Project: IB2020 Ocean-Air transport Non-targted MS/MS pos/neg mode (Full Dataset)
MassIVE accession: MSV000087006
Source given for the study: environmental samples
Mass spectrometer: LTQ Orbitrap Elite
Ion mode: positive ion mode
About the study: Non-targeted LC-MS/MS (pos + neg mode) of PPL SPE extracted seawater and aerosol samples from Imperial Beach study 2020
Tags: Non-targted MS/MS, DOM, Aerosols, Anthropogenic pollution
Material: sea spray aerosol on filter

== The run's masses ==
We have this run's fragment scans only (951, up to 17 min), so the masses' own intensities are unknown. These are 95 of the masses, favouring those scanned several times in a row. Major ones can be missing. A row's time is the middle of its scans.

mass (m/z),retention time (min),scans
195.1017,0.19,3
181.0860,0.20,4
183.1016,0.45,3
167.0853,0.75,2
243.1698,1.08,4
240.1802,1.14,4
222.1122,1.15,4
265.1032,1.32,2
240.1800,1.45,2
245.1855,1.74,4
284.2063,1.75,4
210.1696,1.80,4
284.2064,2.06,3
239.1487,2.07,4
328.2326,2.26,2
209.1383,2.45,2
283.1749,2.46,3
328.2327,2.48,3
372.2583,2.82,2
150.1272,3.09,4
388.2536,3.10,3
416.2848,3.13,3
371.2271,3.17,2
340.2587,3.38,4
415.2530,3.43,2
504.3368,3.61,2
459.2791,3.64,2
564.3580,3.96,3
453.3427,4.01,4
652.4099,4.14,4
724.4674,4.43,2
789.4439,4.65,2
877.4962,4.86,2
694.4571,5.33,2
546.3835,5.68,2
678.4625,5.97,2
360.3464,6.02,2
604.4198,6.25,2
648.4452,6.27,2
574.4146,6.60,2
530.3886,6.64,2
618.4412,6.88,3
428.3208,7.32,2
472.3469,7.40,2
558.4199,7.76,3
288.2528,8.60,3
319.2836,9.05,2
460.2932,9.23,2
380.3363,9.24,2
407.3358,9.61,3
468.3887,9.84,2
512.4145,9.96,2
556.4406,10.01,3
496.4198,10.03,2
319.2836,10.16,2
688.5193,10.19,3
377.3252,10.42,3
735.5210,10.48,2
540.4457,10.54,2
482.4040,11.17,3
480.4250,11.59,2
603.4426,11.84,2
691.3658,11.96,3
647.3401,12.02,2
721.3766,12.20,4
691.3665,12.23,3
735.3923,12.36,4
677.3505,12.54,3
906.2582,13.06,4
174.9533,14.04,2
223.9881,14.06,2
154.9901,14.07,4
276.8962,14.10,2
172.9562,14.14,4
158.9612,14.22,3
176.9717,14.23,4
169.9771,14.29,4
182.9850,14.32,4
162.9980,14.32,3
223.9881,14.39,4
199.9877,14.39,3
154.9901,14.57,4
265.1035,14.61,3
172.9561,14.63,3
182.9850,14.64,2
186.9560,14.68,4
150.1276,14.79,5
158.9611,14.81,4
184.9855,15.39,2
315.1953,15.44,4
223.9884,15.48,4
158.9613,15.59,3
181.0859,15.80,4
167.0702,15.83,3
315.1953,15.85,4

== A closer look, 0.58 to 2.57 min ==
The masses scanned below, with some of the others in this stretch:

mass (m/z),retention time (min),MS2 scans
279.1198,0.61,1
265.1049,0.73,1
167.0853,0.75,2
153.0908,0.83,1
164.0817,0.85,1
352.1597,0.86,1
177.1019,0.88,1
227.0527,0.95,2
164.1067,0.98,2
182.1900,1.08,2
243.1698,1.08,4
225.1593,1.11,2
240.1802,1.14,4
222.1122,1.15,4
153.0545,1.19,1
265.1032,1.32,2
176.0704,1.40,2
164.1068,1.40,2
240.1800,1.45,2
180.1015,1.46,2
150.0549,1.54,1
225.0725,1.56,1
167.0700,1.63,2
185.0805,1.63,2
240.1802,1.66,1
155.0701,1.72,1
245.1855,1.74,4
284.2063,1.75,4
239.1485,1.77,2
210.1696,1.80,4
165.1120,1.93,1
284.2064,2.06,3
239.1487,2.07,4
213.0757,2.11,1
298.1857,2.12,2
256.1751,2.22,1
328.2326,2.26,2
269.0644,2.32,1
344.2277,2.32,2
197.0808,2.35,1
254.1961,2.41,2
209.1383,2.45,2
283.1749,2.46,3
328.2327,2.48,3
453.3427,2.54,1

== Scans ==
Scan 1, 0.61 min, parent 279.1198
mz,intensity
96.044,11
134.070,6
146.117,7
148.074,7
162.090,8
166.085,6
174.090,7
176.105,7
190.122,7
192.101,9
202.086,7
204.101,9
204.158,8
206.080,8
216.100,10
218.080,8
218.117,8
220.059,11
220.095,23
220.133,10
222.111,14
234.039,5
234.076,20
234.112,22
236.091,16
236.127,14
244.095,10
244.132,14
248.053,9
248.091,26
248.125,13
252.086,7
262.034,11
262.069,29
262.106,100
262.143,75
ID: Low-mass fragments fit 146.117 C7H16NO2+, 96.044 C5H6NO+. No confident formula. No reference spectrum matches.

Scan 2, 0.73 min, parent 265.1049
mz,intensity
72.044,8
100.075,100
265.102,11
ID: Low-mass fragments fit 100.075 C5H10NO+, 72.044 C3H6NO+. No confident formula. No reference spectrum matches.

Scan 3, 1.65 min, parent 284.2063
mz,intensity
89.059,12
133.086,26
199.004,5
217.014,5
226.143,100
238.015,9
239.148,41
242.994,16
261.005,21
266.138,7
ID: The ion is C12H30NO6+. A better scan would help confirm this.

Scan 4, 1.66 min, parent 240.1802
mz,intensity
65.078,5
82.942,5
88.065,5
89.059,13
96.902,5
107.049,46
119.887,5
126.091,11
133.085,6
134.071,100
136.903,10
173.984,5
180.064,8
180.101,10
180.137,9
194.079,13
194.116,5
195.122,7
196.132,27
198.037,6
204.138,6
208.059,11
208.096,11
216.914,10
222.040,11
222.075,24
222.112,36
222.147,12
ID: The ion is C10H26NO5+. A better scan would help confirm this.

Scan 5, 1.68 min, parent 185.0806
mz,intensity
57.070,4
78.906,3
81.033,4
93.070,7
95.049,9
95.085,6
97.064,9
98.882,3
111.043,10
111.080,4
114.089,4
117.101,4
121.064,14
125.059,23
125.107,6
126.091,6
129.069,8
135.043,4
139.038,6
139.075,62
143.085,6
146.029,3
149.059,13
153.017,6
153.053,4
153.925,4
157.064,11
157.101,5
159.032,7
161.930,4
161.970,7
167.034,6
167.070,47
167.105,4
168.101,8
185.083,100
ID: Neutral losses: H2O to 167.070, CH2O2 to 139.075, C2H4O2 to 125.059, CH2O2 + H2O to 121.064. Tentative formulas, best first: C9H13O4+ 0.96. The first would be C9H12O4 as [M+H]+. Under C9H13O4+: fragments: 167.070 C9H11O3+, 153.053 C8H9O3+, 149.059 C9H9O2+, 139.075 C8H11O2+, 139.038 C7H7O3+, 135.043 C8H7O2+, 125.059 C7H9O2+, 121.064 C8H9O+, 111.080 C7H11O+, 111.043 C6H7O2+, 97.064 C6H9O+, 95.085 C7H11+, 95.049 C6H7O+, 93.070 C7H9+, 81.033 C5H5O+, 57.070 C4H9+. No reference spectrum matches.

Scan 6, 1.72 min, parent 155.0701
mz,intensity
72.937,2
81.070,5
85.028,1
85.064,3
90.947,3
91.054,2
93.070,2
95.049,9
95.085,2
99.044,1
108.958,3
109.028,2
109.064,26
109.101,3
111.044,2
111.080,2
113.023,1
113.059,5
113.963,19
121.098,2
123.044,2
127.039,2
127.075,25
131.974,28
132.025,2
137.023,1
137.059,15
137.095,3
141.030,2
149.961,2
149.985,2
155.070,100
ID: The ion is C8H11O3+. (p = 0.99).
Peak formulas, by exact mass: 155.070: C8H11O3+ precursor; 137.059: C8H9O2+; 127.075: C7H11O2+; 127.039: C6H7O3+; 123.044: C7H7O2+; 113.059: C6H9O2+; 113.023: C5H5O3+; 111.080: C7H11O+; 111.044: C6H7O2+; 109.064: C7H9O+; 109.028: C6H5O2+; 99.044: C5H7O2+; 95.049: C6H7O+; 93.070: C7H9+; 91.054: C7H7+; 85.064: C5H9O+; 85.028: C4H5O2+; 81.070: C6H9+

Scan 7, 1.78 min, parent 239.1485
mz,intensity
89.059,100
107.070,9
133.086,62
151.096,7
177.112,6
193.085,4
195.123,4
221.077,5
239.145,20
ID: Tentatively pentaethylene glycol, OCCOCCOCCOCCOCCO (C10H22O6, [M+H]+). (p = 0.60). Likely class: Organooxygen compounds.
Peak formulas, by exact mass: 195.123: C8H19O5+; 177.112: C8H17O4+; 151.096: C6H15O4+; 133.086: C6H13O3+; 107.070: C4H11O3+; 89.059: C4H9O2+
Structure candidates for C10H22O6 [M+H]+, most likely first: pentaethylene glycol, OCCOCCOCCOCCOCCO (60%); something else (40%)

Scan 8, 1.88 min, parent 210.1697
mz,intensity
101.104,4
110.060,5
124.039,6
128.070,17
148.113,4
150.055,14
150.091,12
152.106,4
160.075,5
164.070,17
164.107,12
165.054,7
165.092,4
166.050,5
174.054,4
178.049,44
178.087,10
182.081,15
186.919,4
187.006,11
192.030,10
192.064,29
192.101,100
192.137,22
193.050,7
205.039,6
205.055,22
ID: Tentative composition C9H24NO4+. Another ion of the same compound would help confirm this.

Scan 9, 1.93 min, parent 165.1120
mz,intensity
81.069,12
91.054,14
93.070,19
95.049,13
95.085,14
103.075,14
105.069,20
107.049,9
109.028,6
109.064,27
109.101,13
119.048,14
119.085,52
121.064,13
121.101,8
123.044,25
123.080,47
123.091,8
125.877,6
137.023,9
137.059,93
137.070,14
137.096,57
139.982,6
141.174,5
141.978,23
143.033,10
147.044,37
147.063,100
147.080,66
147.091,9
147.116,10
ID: The ion is C7H17O4+. A better scan would help confirm this.

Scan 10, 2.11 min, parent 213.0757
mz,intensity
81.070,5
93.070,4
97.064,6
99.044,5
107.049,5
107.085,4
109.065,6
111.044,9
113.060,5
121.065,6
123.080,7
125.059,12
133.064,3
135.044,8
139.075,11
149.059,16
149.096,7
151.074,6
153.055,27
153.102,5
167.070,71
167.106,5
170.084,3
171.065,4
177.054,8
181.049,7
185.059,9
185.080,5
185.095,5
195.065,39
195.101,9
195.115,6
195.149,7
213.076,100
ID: C10H13O5+; most likely C10H12O5 as [M+H]+. No structure assigned. (p = 0.76).
Peak formulas, by exact mass: 213.076: C10H13O5+ precursor; 195.065: C10H11O4+; 185.080: C9H13O4+; 181.049: C9H9O4+; 177.054: C10H9O3+; 171.065: C8H11O4+; 167.070: C9H11O3+; 153.055: C8H9O3+; 151.074: C9H11O2+; 149.059: C9H9O2+; 139.075: C8H11O2+; 135.044: C8H7O2+; 133.064: C9H9O+; 125.059: C7H9O2+; 123.080: C8H11O+; 121.065: C8H9O+; 113.060: C6H9O2+; 111.044: C6H7O2+; 109.065: C7H9O+; 107.085: C8H11+; 107.049: C7H7O+; 99.044: C5H7O2+; 97.064: C6H9O+; 93.070: C7H9+; 81.070: C6H9+

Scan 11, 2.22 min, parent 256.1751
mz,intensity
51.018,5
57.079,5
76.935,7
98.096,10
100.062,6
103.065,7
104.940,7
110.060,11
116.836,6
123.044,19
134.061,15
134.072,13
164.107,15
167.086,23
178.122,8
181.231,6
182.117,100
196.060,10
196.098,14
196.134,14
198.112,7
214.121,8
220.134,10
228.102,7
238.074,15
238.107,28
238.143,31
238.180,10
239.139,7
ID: Tentative composition C10H26NO6+. Another ion of the same compound would help confirm this.

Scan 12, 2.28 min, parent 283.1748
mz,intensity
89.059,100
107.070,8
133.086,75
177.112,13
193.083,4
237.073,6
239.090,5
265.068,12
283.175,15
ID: Likely Hexaethylene glycol, OCCOCCOCCOCCOCCOCCO or a close isomer (C12H26O7, [M+H]+). (p = 0.79). Likely class: Organooxygen compounds.
Peak formulas, by exact mass: 283.175: C12H27O7+ precursor; 177.112: C8H17O4+; 133.086: C6H13O3+; 107.070: C4H11O3+; 89.059: C4H9O2+
Structure candidates for C12H26O7 [M+H]+, most likely first: Hexaethylene glycol, OCCOCCOCCOCCOCCOCCO (43%); something else (57%)

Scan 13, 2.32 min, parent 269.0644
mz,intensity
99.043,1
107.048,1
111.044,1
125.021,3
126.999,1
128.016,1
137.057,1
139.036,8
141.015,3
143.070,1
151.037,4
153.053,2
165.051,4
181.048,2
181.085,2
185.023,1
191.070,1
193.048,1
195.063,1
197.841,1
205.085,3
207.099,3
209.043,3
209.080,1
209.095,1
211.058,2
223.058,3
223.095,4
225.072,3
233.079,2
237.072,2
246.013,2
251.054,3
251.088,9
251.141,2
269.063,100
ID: Neutral losses: H2O to 251.054, C2H4O2 to 209.043, C2H2O3 to 195.063. Low-mass fragments fit 143.070 C7H11O3+, 111.044 C6H7O2+, 107.048 C7H7O+, 99.043 C5H7O2+. No confident formula. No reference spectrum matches.

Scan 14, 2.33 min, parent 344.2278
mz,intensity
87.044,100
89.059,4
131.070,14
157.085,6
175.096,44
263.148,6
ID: Tentatively heptaethylene glycol, OCCOCCOCCOCCOCCOCCOCCO (C14H30O8, [M+NH4]+). (p = 0.66).
Peak formulas, by exact mass: 263.148: C12H23O6+; 175.096: C8H15O4+; 157.085: C8H13O3+; 131.070: C6H11O3+; 89.059: C4H9O2+; 87.044: C4H7O2+
Structure candidates for C14H30O8 [M+NH4]+, most likely first: heptaethylene glycol, OCCOCCOCCOCCOCCOCCOCCO (66%); something else (34%)

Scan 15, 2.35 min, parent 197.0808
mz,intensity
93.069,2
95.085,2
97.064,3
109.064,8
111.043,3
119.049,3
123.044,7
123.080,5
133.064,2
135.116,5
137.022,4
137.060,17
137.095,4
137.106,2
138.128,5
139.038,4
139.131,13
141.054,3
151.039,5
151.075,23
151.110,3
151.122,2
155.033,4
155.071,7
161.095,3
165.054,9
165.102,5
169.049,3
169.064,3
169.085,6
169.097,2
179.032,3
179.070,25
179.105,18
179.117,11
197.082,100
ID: Neutral losses: H2O to 179.070, CH4O to 165.054, CH2O2 to 151.075, C2H4O2 to 137.060. Low-mass fragments fit 169.085 C9H13O3+, 169.049 C8H9O4+, 151.075 C9H11O2+, 141.054 C7H9O3+, 137.060 C8H9O2+, 123.080 C8H11O+, 123.044 C7H7O2+, 109.064 C7H9O+, 93.069 C7H9+. No confident formula. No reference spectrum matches.

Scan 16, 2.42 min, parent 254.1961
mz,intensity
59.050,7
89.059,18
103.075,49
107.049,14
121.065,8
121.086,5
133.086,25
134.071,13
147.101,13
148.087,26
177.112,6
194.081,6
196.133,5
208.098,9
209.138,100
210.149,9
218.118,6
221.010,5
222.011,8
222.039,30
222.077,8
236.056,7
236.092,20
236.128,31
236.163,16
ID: C11H28NO5+; most likely C11H24O5 as [M+NH4]+. No structure assigned. (p = 0.80). Likely class: Organooxygen compounds.
Peak formulas, by exact mass: 209.138: C9H21O5+; 177.112: C8H17O4+; 133.086: C6H13O3+; 121.086: C5H13O3+; 121.065: C8H9O+; 107.049: C7H7O+; 103.075: C5H11O2+; 89.059: C4H9O2+
Structure candidates for C11H24O5 [M+NH4]+, most likely first: 1-[2-[2-(2-ethoxyethoxy)ethoxy]ethoxy]-2-methoxyethane, CCOCCOCCOCCOCCOC (15%); something else (85%)

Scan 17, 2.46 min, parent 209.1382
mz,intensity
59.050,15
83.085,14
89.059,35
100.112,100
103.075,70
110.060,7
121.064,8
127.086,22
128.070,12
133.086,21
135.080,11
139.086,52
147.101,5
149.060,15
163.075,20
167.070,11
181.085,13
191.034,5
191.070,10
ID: The ion is C9H21O5+.

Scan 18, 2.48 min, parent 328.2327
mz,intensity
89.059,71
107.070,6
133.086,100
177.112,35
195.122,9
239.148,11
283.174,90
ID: Tentatively CCOCCOCCOCCOCCOCCOCCO (C14H30O7, [M+NH4]+). (p = 0.63).
Peak formulas, by exact mass: 283.174: C12H27O7+; 239.148: C10H23O6+; 195.122: C8H19O5+; 177.112: C8H17O4+; 133.086: C6H13O3+; 107.070: C4H11O3+; 89.059: C4H9O2+
Structure candidates for C14H30O7 [M+NH4]+, most likely first: CCOCCOCCOCCOCCOCCOCCO (63%); something else (37%)

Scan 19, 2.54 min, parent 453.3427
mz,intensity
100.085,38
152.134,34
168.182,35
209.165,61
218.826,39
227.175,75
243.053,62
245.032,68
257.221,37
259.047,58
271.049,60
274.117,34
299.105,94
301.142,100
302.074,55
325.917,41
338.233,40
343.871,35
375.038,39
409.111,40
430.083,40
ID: Tentative composition C24H45N4O4+. A better scan would help confirm this.

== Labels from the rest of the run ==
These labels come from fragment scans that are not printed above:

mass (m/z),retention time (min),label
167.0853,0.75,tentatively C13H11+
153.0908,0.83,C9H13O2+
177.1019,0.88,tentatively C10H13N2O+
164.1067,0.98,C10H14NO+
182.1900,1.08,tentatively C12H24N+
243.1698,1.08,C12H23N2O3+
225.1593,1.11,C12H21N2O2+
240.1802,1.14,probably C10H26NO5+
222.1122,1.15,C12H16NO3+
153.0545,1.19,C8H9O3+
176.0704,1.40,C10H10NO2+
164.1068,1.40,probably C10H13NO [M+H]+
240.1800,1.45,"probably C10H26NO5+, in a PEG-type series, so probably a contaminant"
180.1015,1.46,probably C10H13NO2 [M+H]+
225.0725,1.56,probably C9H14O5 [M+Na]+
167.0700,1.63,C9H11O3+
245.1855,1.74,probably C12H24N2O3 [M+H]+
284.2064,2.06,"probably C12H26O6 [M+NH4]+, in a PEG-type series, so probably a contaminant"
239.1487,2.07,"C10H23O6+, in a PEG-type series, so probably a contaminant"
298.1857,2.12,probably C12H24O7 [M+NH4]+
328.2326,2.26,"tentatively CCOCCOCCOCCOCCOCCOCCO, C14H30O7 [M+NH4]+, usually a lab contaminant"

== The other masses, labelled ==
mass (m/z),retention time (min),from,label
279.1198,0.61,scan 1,unknown
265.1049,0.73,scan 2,unknown
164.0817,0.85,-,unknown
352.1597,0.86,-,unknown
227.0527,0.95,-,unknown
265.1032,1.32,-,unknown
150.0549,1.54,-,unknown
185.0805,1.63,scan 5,unknown
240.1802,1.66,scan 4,"probably C10H26NO5+, in a PEG-type series, so probably a contaminant"
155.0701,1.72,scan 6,C8H11O3+
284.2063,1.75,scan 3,"probably C12H30NO6+, in a PEG-type series, so probably a contaminant"
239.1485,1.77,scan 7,"tentatively pentaethylene glycol, C10H22O6 [M+H]+, usually a lab contaminant"
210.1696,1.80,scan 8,tentatively C9H24NO4+
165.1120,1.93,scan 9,probably C7H17O4+
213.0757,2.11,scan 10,probably C10H12O5 [M+H]+
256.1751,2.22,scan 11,"tentatively C10H26NO6+, in a PEG-type series, so probably a contaminant"
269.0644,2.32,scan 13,unknown
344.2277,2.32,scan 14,"tentatively heptaethylene glycol, C14H30O8 [M+NH4]+, usually a lab contaminant"
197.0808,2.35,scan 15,unknown
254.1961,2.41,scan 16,probably C11H24O5 [M+NH4]+
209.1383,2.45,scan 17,probably C9H21O5+
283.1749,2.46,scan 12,"likely Hexaethylene glycol or an isomer, C12H26O7 [M+H]+, usually a lab contaminant"
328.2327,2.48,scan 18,"tentatively CCOCCOCCOCCOCCOCCOCCO, C14H30O7 [M+NH4]+, usually a lab contaminant"
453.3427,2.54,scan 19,tentatively C24H45N4O4+